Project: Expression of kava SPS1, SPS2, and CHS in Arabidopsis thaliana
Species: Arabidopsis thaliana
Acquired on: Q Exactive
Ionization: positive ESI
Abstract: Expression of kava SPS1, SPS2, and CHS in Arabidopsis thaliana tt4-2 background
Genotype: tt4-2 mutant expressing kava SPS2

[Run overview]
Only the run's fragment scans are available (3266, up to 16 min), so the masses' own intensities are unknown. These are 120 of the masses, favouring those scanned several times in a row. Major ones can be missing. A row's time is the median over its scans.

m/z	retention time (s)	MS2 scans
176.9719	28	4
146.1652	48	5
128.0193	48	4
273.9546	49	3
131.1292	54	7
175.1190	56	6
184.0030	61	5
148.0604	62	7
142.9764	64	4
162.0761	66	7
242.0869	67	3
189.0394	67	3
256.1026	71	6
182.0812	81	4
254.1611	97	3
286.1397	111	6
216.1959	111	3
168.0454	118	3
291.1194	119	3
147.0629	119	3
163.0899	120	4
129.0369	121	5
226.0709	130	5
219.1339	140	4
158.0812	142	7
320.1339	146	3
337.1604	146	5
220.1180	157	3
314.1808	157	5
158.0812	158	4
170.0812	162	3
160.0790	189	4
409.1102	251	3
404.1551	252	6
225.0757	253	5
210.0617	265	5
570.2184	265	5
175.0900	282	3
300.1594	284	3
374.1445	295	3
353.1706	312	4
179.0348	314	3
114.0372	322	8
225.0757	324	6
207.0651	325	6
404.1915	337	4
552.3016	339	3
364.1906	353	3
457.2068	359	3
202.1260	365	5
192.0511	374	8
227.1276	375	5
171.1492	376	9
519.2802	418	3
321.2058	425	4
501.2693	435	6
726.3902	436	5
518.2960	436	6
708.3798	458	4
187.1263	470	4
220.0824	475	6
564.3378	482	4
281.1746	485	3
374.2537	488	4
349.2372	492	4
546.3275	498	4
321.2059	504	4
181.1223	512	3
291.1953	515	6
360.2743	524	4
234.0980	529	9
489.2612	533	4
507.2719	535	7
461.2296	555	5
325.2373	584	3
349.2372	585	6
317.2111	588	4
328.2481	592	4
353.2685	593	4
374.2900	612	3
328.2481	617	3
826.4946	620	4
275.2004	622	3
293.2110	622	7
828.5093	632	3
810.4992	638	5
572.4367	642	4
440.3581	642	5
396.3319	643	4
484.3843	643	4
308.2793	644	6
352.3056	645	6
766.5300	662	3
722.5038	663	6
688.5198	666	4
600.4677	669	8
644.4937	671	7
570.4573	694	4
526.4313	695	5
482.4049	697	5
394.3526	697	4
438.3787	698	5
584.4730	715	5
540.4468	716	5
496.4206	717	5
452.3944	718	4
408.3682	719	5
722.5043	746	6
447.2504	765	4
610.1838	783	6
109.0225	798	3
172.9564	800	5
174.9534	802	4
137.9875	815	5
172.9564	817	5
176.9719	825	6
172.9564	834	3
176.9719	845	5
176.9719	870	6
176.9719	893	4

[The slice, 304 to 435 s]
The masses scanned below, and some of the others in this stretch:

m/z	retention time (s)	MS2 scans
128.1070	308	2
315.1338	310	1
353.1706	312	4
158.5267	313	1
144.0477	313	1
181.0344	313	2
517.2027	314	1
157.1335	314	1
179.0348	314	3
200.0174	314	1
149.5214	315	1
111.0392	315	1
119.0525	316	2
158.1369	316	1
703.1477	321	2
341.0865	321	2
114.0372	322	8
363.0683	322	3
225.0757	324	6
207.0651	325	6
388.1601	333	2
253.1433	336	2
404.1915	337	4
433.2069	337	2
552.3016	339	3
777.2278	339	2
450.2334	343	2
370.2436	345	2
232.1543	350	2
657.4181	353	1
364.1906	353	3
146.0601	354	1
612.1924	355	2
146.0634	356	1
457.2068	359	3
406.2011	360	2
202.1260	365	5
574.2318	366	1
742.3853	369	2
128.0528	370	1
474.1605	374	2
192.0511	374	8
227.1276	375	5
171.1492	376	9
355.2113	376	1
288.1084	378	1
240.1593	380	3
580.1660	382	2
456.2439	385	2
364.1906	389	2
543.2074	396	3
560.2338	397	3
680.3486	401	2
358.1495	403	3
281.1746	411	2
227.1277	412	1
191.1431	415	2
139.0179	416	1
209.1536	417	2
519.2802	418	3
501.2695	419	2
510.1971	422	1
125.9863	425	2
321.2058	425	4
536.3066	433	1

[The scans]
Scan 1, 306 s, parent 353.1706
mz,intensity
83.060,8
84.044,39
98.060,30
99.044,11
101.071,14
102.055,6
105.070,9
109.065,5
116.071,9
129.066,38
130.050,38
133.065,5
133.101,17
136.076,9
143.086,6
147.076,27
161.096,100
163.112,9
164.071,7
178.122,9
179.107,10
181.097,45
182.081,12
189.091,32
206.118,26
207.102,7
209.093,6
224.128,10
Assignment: C17H25N2O6+; most likely C17H24N2O6 as [M+H]+. No structure assigned. Likely class: Carboxylic acids and derivatives.
Fragment ions:
- 83.060 C4H7N2+
- 84.044 C4H6NO+
- 98.060 C5H8NO+
- 99.044 C5H7O2+
- 101.071 C4H9N2O+
- 102.055 C4H8NO2+
- 105.070 C8H9+
- 109.065 C7H9O+
- 116.071 C5H10NO2+
- 129.066 C5H9N2O2+
- 130.050 C5H8NO3+
- 133.065 C9H9O+
- 133.101 C10H13+
- 136.076 C8H10NO+
- 143.086 C11H11+
- 147.076 C5H11N2O3+
- 161.096 C11H13O+ (loss of C6H12N2O5)
- 163.112 C11H15O+ (loss of C6H10N2O5)
- 164.071 C9H10NO2+ (loss of C8H15NO4)
- 178.122 C11H16NO+ (loss of C6H9NO5)
- 179.107 C11H15O2+ (loss of C6H10N2O4)
- 181.097 C9H13N2O2+ (loss of C8H12O4)
- 182.081 C9H12NO3+ (loss of C8H13NO3)
- 189.091 C12H13O2+ (loss of C5H12N2O4)
- 206.118 C12H16NO2+ (loss of C5H9NO4)
- 207.102 C12H15O3+ (loss of C5H10N2O3)
- 209.093 C10H13N2O3+ (loss of C7H12O3)
- 224.128 C12H18NO3+ (loss of C5H7NO3)

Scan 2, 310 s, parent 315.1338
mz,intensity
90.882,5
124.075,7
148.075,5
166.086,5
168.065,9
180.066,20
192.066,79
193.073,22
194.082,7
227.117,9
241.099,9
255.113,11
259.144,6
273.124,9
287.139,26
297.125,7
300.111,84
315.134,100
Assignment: Likely metal adduct ion.

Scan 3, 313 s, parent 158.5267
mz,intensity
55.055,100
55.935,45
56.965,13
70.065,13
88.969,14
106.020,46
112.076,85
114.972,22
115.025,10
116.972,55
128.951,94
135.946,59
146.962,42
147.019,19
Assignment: Likely inorganic or metal-containing ion.

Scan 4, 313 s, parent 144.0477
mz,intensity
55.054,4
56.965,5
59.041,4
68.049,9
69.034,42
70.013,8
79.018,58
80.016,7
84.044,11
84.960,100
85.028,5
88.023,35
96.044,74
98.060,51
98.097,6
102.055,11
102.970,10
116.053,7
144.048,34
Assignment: Ion formula C6H10NOS+; adduct and structure open.
Fragment ions:
- 68.049 C4H6N+ (loss of C2H4OS)
- 69.034 C4H5O+ (loss of C2H5NS)
- 79.018 C5H3O+
- 80.016 CH6NOS+ (loss of C5H4)
- 84.044 C4H6NO+ (loss of C2H4S)
- 96.044 C5H6NO+ (loss of CH4S)
- 98.060 C5H8NO+ (loss of CH2S)
- 116.053 C5H10NS+ (loss of CO)
- 144.048 C6H10NOS+ (precursor)

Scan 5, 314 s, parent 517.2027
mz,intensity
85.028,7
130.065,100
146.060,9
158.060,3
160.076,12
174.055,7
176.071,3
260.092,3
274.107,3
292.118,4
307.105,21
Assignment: Tentatively O=C(O)Cc1cn(C2OC(CO)C(O)C(O)C2OC2OC(CO)C(O)C(O)C2O)c2ccccc12 or a related isomer (C22H29NO12, [M+NH4]+).
Fragment ions:
- 85.028 C4H5O2+
- 130.065 C9H8N+
- 146.060 C9H8NO+
- 160.076 C10H10NO+
- 174.055 C10H8NO2+
- 292.118 C15H18NO5+
- 307.105 C15H17NO6+•

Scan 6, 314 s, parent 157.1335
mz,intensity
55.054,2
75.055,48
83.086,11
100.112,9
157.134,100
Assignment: Tentatively 1-cyclohexyl-3-methylurea, CNC(=O)NC1CCCCC1 (C8H16N2O, [M+H]+).
Ranked candidates for C8H16N2O [M+H]+:
- 0.61 1-cyclohexyl-3-methylurea, CNC(=O)NC1CCCCC1
- 0.39 not listed
Fragment ions:
- 55.054 C4H7+ (loss of C4H10N2O)
- 75.055 C2H7N2O+ (loss of C6H10)
- 83.086 C6H11+ (loss of C2H6N2O)
- 100.112 C6H14N+ (loss of C2H3NO)
- 157.134 C8H17N2O+ (precursor)

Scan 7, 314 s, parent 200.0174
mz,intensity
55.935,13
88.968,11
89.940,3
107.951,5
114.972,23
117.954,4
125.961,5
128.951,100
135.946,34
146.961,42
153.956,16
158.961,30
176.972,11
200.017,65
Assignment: Likely inorganic or metal-containing ion.

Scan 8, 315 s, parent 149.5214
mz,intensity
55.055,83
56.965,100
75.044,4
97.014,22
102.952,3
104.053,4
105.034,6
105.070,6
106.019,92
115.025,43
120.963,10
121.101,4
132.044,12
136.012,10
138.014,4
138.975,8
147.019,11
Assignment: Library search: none. Formula: undetermined.

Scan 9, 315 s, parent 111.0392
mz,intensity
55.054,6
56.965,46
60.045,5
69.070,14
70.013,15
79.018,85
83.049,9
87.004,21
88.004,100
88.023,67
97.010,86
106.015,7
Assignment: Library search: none. Formula: undetermined. Fragments with one fitting formula: 60.045 C2H6NO+.

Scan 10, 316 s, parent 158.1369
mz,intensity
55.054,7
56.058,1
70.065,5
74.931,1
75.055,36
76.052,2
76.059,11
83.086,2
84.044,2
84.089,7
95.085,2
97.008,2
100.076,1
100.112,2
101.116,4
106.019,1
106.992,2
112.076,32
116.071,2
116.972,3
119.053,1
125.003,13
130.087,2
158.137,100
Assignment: Tentatively 1-cyclohexyl-3-methylurea, CNC(=O)NC1CCCCC1 (C8H16N2O, [M+H]+). What was isolated is the M+1 isotope of that ion.

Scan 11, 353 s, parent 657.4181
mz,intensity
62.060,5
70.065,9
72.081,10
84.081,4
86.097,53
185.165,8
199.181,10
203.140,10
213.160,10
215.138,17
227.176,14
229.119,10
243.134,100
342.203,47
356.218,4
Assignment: Tentative composition C31H57N6O9+.
Fragment ions:
- 62.060 C2H8NO+
- 70.065 C4H8N+
- 72.081 C4H10N+
- 84.081 C5H10N+
- 86.097 C5H12N+
- 185.165 C10H21N2O+
- 199.181 C11H23N2O+
- 203.140 C9H19N2O3+
- 213.160 C11H21N2O2+
- 227.176 C12H23N2O2+
- 243.134 C11H19N2O4+
- 342.203 C16H28N3O5+

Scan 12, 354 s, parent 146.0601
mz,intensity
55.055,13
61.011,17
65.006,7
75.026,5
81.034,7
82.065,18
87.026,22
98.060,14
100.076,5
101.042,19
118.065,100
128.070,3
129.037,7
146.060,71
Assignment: Ion formula C9H8NO+; adduct and structure open.

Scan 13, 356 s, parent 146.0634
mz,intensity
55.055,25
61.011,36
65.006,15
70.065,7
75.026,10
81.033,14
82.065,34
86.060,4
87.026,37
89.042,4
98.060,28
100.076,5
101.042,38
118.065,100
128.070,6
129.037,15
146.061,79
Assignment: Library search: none. Formula: undetermined. Precursor loses NH3 to 129.037, CH3NO to 101.042, CH4S to 98.060. Fragments with one fitting formula: 100.076 C5H10NO+, 98.060 C5H8NO+, 82.065 C5H8N+, 70.065 C4H8N+, 55.055 C4H7+.

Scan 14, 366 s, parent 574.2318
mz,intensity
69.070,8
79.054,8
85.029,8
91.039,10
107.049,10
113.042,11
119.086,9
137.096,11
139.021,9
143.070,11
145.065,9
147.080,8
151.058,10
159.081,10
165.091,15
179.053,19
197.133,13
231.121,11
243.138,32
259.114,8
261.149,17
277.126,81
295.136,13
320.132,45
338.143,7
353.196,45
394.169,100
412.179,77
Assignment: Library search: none. Tentative formulas, best first: C26H40NO11S+ 0.79. Under C26H40NO11S+: assigned product ions: 412.179 C20H30NO6S+, 394.169 C20H28NO5S+, 353.196 C19H29O6+, 338.143 C17H24NO4S+, 320.132 C17H22NO3S+, 295.136 C16H23O3S+, 277.126 C16H21O2S+, 261.149 C16H21O3+, 243.138 C16H19O2+, 231.121 C15H19S+, 197.133 C15H17+, 179.053 C10H11OS+, 165.091 C10H13O2+, 159.081 C11H11O+, 151.058 C9H11S+, 147.080 C10H11O+, 145.065 C10H9O+, 143.070 C7H11O3+, 139.021 C7H7OS+, 137.096 C9H13O+, 119.086 C9H11+, 113.042 C6H9S+, 107.049 C7H7O+, 91.039 C3H7O3+, 85.029 C4H5O2+, 79.054 C6H7+, 69.070 C5H9+. Precursor loses C6H10O5 to 412.179, C6H12O6 to 394.169.

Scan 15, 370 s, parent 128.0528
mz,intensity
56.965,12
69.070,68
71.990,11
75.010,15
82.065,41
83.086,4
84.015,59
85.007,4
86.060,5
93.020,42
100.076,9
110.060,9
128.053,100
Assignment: Ion formula C6H10NS+; adduct and structure open. Possibly formed in the source.

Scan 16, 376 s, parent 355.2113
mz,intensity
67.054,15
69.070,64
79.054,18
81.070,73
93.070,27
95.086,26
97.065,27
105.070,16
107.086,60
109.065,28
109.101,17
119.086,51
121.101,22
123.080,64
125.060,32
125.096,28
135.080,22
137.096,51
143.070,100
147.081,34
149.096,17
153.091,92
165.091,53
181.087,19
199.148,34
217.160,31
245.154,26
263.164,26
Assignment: Tentatively the lipid MG 16:4;O2 (C19H30O6, [M+H]+).
Fragment ions:
- 67.054 C5H7+
- 69.070 C5H9+
- 79.054 C6H7+
- 81.070 C6H9+
- 93.070 C7H9+
- 95.086 C7H11+
- 97.065 C6H9O+
- 105.070 C8H9+
- 107.086 C8H11+
- 109.065 C7H9O+
- 109.101 C8H13+
- 119.086 C9H11+
- 121.101 C9H13+
- 123.080 C8H11O+
- 125.060 C7H9O2+
- 125.096 C8H13O+
- 135.080 C9H11O+
- 137.096 C9H13O+
- 143.070 C7H11O3+
- 147.081 C10H11O+
- 149.096 C10H13O+
- 153.091 C9H13O2+
- 165.091 C10H13O2+ (loss of C9H18O4)
- 181.087 C10H13O3+ (loss of C9H18O3)
- 217.160 C15H21O+ (loss of C4H10O5)
- 245.154 C16H21O2+
- 263.164 C16H23O3+ (loss of C3H8O3)

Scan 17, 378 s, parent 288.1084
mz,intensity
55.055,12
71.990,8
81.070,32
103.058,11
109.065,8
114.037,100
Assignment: Tentative composition C13H22NO2S2+.
Fragment ions:
- 55.055 C4H7+
- 71.990 C2H2NS+
- 81.070 C6H9+
- 103.058 C5H11S+ (loss of C8H11NO2S)
- 109.065 C7H9O+ (loss of C6H13NOS2)
- 114.037 C5H8NS+ (loss of C8H14O2S)

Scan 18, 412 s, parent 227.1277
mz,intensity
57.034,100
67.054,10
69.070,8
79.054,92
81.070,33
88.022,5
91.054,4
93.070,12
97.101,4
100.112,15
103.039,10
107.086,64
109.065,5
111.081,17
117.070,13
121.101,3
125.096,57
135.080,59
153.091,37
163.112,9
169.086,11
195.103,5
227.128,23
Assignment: C12H19O4+; most likely C12H18O4 as [M+H]+. No structure assigned.
Fragment ions:
- 57.034 C3H5O+ (loss of C9H14O3)
- 67.054 C5H7+ (loss of C7H12O4)
- 69.070 C5H9+ (loss of C7H10O4)
- 79.054 C6H7+ (loss of C6H12O4)
- 81.070 C6H9+ (loss of C6H10O4)
- 91.054 C7H7+ (loss of C5H12O4)
- 93.070 C7H9+ (loss of C5H10O4)
- 103.039 C4H7O3+ (loss of C8H12O)
- 107.086 C8H11+ (loss of C4H8O4)
- 109.065 C7H9O+ (loss of C5H10O3)
- 111.081 C7H11O+ (loss of C5H8O3)
- 117.070 C9H9+
- 125.096 C8H13O+ (loss of C4H6O3)
- 135.080 C9H11O+ (loss of C3H8O3)
- 153.091 C9H13O2+ (loss of C3H6O2)
- 163.112 C11H15O+ (loss of CH2O2 + H2O)
- 169.086 C9H13O3+ (loss of C3H6O)
- 195.103 C11H15O3+ (loss of CH4O)
- 227.128 C12H19O4+ (precursor)

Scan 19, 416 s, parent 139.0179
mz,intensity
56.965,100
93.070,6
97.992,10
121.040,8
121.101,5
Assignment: Reads as calcium adduct ion (CaC4H7N2O+).

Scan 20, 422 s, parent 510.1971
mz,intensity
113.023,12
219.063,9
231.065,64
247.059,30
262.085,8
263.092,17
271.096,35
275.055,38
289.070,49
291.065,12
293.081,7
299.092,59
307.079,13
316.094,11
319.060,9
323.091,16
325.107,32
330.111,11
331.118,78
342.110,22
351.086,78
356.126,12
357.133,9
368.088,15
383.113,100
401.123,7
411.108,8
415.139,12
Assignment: C24H32NO11+; most likely C24H28O11 as [M+NH4]+. No structure assigned.
Ranked candidates for C24H28O11 [M+NH4]+:
- 0.18 COC(=O)C1C(O)c2cc(OC)c(O)c(OC)c2C(c2cc(OC)c(O)c(OC)c2)C1C(=O)OC
- 0.82 not listed
Fragment ions:
- 113.023 C5H5O3+
- 231.065 C13H11O4+
- 263.092 C14H15O5+
- 271.096 C16H15O4+
- 275.055 C14H11O6+
- 289.070 C15H13O6+
- 299.092 C17H15O5+
- 316.094 C17H16O6+•
- 330.111 C18H18O6+•
- 331.118 C18H19O6+ (loss of C6H13NO5)
- 342.110 C19H18O6+•
- 356.126 C20H20O6+•
- 357.133 C20H21O6+ (loss of C4H11NO5)
- 383.113 C21H19O7+
- 401.123 C21H21O8+
- 411.108 C22H19O8+
- 415.139 C22H23O8+

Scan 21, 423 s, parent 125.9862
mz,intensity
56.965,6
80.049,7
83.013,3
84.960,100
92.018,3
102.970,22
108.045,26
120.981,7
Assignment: Reads as calcium adduct ion (CaC3H4NO2+).

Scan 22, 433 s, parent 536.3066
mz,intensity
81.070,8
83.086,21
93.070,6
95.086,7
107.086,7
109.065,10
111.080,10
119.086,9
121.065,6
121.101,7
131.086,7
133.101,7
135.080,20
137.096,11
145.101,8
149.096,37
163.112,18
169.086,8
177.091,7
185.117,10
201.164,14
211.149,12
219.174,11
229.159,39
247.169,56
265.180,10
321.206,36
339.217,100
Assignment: Tentatively the lipid MGMG 16:3;O2 (C25H42O11, [M+NH4]+).
Fragment ions:
- 81.070 C6H9+
- 83.086 C6H11+
- 93.070 C7H9+
- 95.086 C7H11+
- 107.086 C8H11+
- 109.065 C7H9O+
- 111.080 C7H11O+
- 119.086 C9H11+
- 121.065 C8H9O+
- 121.101 C9H13+
- 131.086 C10H11+
- 133.101 C10H13+
- 135.080 C9H11O+
- 137.096 C9H13O+
- 145.101 C11H13+
- 149.096 C10H13O+
- 163.112 C11H15O+
- 169.086 C9H13O3+
- 177.091 C11H13O2+
- 185.117 C10H17O3+
- 201.164 C15H21+
- 211.149 C16H19+
- 219.174 C15H23O+
- 229.159 C16H21O+
- 247.169 C16H23O2+
- 265.180 C16H25O3+
- 339.217 C19H31O5+ (loss of C6H15NO6)

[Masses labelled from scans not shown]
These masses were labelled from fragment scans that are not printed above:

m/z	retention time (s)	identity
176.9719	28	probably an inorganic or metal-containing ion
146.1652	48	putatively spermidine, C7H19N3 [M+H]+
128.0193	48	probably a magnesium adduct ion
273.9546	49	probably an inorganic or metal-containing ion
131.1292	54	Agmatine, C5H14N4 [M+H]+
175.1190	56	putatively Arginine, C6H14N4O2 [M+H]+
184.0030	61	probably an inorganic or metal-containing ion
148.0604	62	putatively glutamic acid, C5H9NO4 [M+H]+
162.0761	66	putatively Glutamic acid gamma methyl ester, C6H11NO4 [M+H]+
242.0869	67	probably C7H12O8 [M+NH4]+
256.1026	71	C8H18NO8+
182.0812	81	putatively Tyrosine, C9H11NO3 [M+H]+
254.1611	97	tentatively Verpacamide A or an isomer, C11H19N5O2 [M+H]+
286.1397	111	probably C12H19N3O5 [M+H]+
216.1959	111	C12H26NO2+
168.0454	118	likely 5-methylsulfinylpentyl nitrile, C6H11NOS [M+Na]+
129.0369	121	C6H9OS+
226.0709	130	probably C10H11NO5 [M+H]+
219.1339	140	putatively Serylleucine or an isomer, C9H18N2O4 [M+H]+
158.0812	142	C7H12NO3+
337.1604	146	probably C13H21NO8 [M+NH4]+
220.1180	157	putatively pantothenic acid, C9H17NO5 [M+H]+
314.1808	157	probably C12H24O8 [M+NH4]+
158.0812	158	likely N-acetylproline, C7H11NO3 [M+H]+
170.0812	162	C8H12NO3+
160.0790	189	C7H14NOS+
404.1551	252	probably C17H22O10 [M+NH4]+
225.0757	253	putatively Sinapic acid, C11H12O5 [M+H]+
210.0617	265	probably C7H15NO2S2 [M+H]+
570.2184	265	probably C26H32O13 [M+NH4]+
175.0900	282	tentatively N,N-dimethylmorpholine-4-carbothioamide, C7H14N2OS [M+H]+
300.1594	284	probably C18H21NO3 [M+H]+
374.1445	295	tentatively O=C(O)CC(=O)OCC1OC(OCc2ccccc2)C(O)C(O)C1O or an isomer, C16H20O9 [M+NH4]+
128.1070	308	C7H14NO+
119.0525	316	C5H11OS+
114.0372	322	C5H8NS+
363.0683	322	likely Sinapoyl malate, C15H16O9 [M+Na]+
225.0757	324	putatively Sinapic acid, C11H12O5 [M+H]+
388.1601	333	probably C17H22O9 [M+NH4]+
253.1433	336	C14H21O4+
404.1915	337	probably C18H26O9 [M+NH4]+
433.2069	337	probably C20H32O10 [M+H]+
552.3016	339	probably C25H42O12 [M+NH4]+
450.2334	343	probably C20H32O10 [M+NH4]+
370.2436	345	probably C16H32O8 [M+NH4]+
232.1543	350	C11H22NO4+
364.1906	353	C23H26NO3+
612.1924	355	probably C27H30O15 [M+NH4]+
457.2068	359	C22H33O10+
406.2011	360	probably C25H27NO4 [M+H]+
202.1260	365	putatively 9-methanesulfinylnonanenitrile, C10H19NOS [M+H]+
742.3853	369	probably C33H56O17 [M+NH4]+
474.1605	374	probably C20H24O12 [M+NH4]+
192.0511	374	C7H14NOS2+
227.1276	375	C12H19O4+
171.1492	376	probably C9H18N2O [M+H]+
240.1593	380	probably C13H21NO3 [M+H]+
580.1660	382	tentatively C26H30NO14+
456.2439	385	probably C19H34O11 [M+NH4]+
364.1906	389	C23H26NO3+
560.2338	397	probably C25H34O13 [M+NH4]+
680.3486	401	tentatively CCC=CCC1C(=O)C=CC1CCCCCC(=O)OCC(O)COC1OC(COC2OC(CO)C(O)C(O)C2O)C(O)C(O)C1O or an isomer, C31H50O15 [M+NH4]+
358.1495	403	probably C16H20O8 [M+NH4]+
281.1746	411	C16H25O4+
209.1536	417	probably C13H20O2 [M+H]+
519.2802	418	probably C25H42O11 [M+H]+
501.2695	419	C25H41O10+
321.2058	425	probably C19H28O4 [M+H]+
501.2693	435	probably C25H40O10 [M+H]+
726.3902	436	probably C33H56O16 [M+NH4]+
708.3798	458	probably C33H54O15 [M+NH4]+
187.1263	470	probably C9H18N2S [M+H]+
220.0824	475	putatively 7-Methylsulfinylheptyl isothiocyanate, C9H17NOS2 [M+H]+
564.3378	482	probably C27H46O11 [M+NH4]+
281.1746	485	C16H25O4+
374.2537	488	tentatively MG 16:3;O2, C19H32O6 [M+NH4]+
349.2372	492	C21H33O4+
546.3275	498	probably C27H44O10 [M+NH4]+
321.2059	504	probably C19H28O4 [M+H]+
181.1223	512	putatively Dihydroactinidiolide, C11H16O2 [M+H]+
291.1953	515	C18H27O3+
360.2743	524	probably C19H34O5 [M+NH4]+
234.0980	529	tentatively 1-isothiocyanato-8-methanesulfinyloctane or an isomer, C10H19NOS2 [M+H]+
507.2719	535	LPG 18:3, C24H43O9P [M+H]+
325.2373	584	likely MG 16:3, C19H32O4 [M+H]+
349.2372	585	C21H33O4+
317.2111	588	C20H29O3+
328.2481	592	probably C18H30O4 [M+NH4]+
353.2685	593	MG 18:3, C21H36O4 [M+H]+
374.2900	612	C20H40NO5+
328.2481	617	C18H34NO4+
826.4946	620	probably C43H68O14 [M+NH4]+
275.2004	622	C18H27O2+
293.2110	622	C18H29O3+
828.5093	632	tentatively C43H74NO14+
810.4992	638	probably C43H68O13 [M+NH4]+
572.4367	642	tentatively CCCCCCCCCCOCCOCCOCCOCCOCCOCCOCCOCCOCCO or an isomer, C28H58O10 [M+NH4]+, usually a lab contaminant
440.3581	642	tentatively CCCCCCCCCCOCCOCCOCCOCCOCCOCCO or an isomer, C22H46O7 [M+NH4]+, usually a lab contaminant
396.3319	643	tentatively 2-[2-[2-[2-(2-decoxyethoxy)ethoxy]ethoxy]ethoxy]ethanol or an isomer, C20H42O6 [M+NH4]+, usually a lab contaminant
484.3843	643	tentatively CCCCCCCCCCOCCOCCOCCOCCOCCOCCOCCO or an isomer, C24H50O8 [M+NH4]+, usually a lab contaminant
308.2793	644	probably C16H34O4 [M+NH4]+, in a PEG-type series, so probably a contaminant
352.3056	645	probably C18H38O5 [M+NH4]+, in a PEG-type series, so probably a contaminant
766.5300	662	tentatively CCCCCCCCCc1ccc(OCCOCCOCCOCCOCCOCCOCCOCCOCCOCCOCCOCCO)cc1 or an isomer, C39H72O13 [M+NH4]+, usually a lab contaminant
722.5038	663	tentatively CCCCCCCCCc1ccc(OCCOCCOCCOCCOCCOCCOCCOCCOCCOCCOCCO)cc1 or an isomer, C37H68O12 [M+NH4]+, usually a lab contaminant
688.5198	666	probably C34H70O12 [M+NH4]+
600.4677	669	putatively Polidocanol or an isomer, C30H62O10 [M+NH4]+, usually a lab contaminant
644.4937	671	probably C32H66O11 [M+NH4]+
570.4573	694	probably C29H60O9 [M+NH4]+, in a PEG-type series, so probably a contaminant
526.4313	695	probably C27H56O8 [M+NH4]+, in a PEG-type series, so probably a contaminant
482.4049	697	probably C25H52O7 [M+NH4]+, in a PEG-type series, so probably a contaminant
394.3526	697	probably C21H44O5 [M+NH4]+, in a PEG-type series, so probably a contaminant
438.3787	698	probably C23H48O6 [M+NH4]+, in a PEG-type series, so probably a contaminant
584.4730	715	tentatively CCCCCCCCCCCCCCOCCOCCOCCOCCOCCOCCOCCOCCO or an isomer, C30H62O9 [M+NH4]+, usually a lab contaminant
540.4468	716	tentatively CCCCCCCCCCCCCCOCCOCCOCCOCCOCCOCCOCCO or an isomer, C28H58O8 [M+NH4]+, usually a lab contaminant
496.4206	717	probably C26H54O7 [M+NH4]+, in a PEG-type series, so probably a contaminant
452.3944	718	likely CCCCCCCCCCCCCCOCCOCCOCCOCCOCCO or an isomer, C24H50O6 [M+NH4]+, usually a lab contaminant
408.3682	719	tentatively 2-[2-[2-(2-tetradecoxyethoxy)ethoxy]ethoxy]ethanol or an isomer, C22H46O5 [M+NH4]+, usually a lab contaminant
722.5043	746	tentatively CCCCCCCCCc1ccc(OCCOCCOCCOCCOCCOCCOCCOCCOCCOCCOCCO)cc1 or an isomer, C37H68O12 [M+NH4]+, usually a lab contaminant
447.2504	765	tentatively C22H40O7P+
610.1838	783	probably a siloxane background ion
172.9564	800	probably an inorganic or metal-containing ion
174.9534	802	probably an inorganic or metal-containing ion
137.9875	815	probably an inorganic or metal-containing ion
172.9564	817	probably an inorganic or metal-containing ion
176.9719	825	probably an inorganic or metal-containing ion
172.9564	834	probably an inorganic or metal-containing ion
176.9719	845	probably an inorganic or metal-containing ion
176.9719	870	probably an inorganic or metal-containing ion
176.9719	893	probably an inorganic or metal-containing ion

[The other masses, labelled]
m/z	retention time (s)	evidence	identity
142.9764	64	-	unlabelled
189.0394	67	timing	probably [M+H-2H2O]+ of the molecule that gives 242.0869 (C7H12O8)
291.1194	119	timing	probably [2M+H]+ of the molecule that gives 168.0454 (likely 5-methylsulfinylpentyl nitrile)
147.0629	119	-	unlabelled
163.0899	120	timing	probably [M+NH4]+ of the molecule that gives 168.0454 (likely 5-methylsulfinylpentyl nitrile)
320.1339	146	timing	probably [M+H]+ of the molecule that gives 337.1604 (C13H21NO8)
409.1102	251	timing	probably [M+Na]+ of the molecule that gives 404.1551 (C17H22O10)
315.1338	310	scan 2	probably a metal adduct ion
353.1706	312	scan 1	probably C17H24N2O6 [M+H]+
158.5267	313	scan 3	probably an inorganic or metal-containing ion
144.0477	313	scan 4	C6H10NOS+
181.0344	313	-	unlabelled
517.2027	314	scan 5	tentatively O=C(O)Cc1cn(C2OC(CO)C(O)C(O)C2OC2OC(CO)C(O)C(O)C2O)c2ccccc12 or an isomer, C22H29NO12 [M+NH4]+
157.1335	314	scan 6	tentatively 1-cyclohexyl-3-methylurea, C8H16N2O [M+H]+, usually a lab contaminant
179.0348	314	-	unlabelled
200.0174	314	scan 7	probably an inorganic or metal-containing ion
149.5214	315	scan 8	unlabelled
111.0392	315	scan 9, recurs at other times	unlabelled (perhaps background, or a peak's tail)
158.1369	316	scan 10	perhaps an isotope peak of C8H17N2O+
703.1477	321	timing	probably [2M+Na]+ of the molecule that gives 363.0683 (likely Sinapoyl malate)
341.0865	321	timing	probably [M+H]+ of the molecule that gives 363.0683 (likely Sinapoyl malate)
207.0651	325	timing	probably [M+H-H2O]+ of the molecule that gives 225.0757 (putatively Sinapic acid)
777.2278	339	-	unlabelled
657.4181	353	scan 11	tentatively C31H57N6O9+
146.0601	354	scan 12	probably C9H8NO+
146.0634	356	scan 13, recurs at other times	unlabelled (perhaps background, or a peak's tail)
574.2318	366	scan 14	unlabelled
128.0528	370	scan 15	probably C6H10NS+
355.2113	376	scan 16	tentatively MG 16:4;O2, C19H30O6 [M+H]+
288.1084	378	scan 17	tentatively C13H22NO2S2+
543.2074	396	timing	probably [M+H]+ of the molecule that gives 560.2338 (C25H34O13)
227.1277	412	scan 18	probably C12H18O4 [M+H]+
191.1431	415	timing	probably [M+H-H2O]+ of the molecule that gives 209.1536 (C13H20O2)
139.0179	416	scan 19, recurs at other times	probably a calcium adduct ion (perhaps background, or a peak's tail)
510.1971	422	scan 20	probably C24H28O11 [M+NH4]+
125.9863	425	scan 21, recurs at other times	probably a calcium adduct ion (perhaps background, or a peak's tail)
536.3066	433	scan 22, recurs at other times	tentatively MGMG 16:3;O2, C25H42O11 [M+NH4]+ (perhaps background, or a peak's tail)
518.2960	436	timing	probably [M+NH4]+ of the molecule that gives 501.2693 (C25H40O10)
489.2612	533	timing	probably [M+H-H2O]+ of the molecule that gives 507.2719 (LPG 18:3)
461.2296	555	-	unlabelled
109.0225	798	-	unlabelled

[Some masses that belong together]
- At 67 s, 2 masses probably come from one molecule, C7H12O8: 242.0869 [M+NH4]+ and 189.0394 [M+H-2H2O]+.
- At 118 s, 3 masses probably come from one molecule, likely 5-methylsulfinylpentyl nitrile (C6H11NOS): 168.0454 [M+Na]+, 163.0899 [M+NH4]+ and 291.1194 [2M+H]+.
- At 146 s, 2 masses probably come from one molecule, C13H21NO8: 337.1604 [M+NH4]+ and 320.1339 [M+H]+.
- At 252 s, 2 masses probably come from one molecule, C17H22O10: 404.1551 [M+NH4]+ and 409.1102 [M+Na]+.
- At 322 s, 3 masses probably come from one molecule, likely Sinapoyl malate (C15H16O9): 363.0683 [M+Na]+, 341.0865 [M+H]+ and 703.1477 [2M+Na]+.
- At 324 s, 2 masses probably come from one molecule, putatively Sinapic acid (C11H12O5): 225.0757 [M+H]+ and 207.0651 [M+H-H2O]+.
- At 397 s, 2 masses probably come from one molecule, C25H34O13: 560.2338 [M+NH4]+ and 543.2074 [M+H]+.
- At 417 s, 2 masses probably come from one molecule, C13H20O2: 209.1536 [M+H]+ and 191.1431 [M+H-H2O]+.
- At 435 s, 2 masses probably come from one molecule, C25H40O10: 501.2693 [M+H]+ and 518.2960 [M+NH4]+.
- At 535 s, 2 masses probably come from one molecule, LPG 18:3 (C24H43O9P): 507.2719 [M+H]+ and 489.2612 [M+H-H2O]+.